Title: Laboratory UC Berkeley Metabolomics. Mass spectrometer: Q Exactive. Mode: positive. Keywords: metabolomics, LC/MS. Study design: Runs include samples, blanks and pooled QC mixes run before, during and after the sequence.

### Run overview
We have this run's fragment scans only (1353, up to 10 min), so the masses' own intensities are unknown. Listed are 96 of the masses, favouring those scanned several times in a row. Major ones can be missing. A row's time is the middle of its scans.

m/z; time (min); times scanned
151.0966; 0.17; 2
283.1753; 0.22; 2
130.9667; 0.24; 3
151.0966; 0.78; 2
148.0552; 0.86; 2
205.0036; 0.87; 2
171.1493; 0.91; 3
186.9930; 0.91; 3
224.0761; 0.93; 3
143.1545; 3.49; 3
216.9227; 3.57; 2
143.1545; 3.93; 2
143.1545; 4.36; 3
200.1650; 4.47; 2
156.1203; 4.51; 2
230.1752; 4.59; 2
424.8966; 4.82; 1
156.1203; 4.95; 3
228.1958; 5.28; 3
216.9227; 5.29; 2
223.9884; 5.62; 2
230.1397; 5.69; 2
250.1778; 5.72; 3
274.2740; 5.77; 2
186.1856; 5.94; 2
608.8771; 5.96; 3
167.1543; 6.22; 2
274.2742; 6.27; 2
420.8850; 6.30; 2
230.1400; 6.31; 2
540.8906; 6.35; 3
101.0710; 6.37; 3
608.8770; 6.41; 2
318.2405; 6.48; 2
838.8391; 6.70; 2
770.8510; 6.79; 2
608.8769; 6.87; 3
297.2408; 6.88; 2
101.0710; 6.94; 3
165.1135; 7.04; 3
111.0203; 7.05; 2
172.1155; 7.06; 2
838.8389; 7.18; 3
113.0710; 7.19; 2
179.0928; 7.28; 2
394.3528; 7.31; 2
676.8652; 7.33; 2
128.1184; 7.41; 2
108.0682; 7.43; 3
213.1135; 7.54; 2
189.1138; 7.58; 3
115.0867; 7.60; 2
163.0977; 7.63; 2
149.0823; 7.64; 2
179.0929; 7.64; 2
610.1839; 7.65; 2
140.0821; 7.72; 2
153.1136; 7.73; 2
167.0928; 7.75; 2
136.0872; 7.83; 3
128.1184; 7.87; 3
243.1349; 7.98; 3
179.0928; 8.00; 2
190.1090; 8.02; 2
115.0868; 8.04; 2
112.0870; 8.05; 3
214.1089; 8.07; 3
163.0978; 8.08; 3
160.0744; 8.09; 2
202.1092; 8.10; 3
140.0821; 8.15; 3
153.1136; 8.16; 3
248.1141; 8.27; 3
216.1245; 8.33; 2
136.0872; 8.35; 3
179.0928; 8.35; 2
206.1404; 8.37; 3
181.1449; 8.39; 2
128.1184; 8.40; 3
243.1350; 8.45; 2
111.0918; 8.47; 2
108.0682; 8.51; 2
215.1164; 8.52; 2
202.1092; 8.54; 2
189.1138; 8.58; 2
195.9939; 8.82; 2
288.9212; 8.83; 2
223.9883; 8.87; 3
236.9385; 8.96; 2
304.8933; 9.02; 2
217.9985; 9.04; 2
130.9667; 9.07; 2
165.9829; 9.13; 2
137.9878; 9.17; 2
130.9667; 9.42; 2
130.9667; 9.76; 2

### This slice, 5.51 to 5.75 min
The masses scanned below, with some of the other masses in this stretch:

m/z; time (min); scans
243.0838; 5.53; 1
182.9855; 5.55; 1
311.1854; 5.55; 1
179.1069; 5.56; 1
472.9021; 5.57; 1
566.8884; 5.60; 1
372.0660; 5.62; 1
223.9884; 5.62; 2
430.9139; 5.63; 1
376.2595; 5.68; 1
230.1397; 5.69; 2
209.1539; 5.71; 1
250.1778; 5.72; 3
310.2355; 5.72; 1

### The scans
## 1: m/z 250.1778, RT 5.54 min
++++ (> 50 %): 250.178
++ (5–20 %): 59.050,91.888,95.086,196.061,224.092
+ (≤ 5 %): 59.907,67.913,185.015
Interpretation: Ion formula C13H25NNaO2+; adduct and structure open. Another ion of the same compound would help confirm this.

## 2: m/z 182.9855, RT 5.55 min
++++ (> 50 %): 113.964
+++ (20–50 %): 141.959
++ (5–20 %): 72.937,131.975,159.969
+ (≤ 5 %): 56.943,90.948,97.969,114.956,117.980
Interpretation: Reads as inorganic or metal-containing ion.

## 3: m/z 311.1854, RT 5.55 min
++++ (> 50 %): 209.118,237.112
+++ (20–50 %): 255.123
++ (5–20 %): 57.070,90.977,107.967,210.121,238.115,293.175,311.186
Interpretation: Ion C17H27O5+, likely [M+H]+ of C17H26O5; structure open.
Annotated peaks: 311.186 C17H27O5+ (precursor) | 293.175 C17H25O4+ (H2O lost) | 255.123 C13H19O5+ (C4H8 lost) | 237.112 C13H17O4+ (C4H10O lost) | 209.118 C12H17O3+ (C5H10O2 lost) | 57.070 C4H9+

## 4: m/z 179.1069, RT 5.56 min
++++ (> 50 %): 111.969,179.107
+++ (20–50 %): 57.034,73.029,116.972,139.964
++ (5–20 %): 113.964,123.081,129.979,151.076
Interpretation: Ion formula C11H15O2+; adduct and structure open. A better scan would help confirm this. Much of the strong signal is not assigned to this ion.

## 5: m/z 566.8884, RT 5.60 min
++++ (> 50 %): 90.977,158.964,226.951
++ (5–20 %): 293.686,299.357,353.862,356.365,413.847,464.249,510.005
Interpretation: Reads as salt cluster ion.

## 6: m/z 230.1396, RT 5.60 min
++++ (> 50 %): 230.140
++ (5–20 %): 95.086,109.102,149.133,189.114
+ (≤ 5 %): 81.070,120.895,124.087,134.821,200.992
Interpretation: Best ion formula, uncertain: C12H16N5+. A better scan would help confirm this.

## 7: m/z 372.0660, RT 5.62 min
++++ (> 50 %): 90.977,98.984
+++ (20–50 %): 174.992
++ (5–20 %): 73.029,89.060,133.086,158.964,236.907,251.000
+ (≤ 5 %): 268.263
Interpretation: Reads as inorganic or metal-containing ion.

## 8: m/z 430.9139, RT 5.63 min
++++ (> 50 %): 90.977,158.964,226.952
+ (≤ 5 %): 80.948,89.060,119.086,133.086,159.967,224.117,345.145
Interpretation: Reads as salt cluster ion.

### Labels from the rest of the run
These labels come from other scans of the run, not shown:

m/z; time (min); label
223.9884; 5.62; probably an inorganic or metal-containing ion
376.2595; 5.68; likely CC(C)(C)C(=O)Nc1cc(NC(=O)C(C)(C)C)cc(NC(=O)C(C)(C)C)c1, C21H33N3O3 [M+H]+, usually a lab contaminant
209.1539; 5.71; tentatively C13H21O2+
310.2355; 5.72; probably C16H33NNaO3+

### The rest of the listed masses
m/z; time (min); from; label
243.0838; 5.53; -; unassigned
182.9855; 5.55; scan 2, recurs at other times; probably an inorganic or metal-containing ion (perhaps background, or a peak's tail)
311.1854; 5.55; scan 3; probably C17H26O5 [M+H]+
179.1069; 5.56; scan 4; probably C11H15O2+ (the spectrum may be mixed)
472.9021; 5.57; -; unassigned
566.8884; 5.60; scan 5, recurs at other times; probably a salt cluster ion (perhaps background, or a peak's tail)
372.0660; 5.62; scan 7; probably an inorganic or metal-containing ion
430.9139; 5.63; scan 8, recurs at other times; probably a salt cluster ion (perhaps background, or a peak's tail)
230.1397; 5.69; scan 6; tentatively C12H16N5+
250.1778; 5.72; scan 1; probably C13H25NNaO2+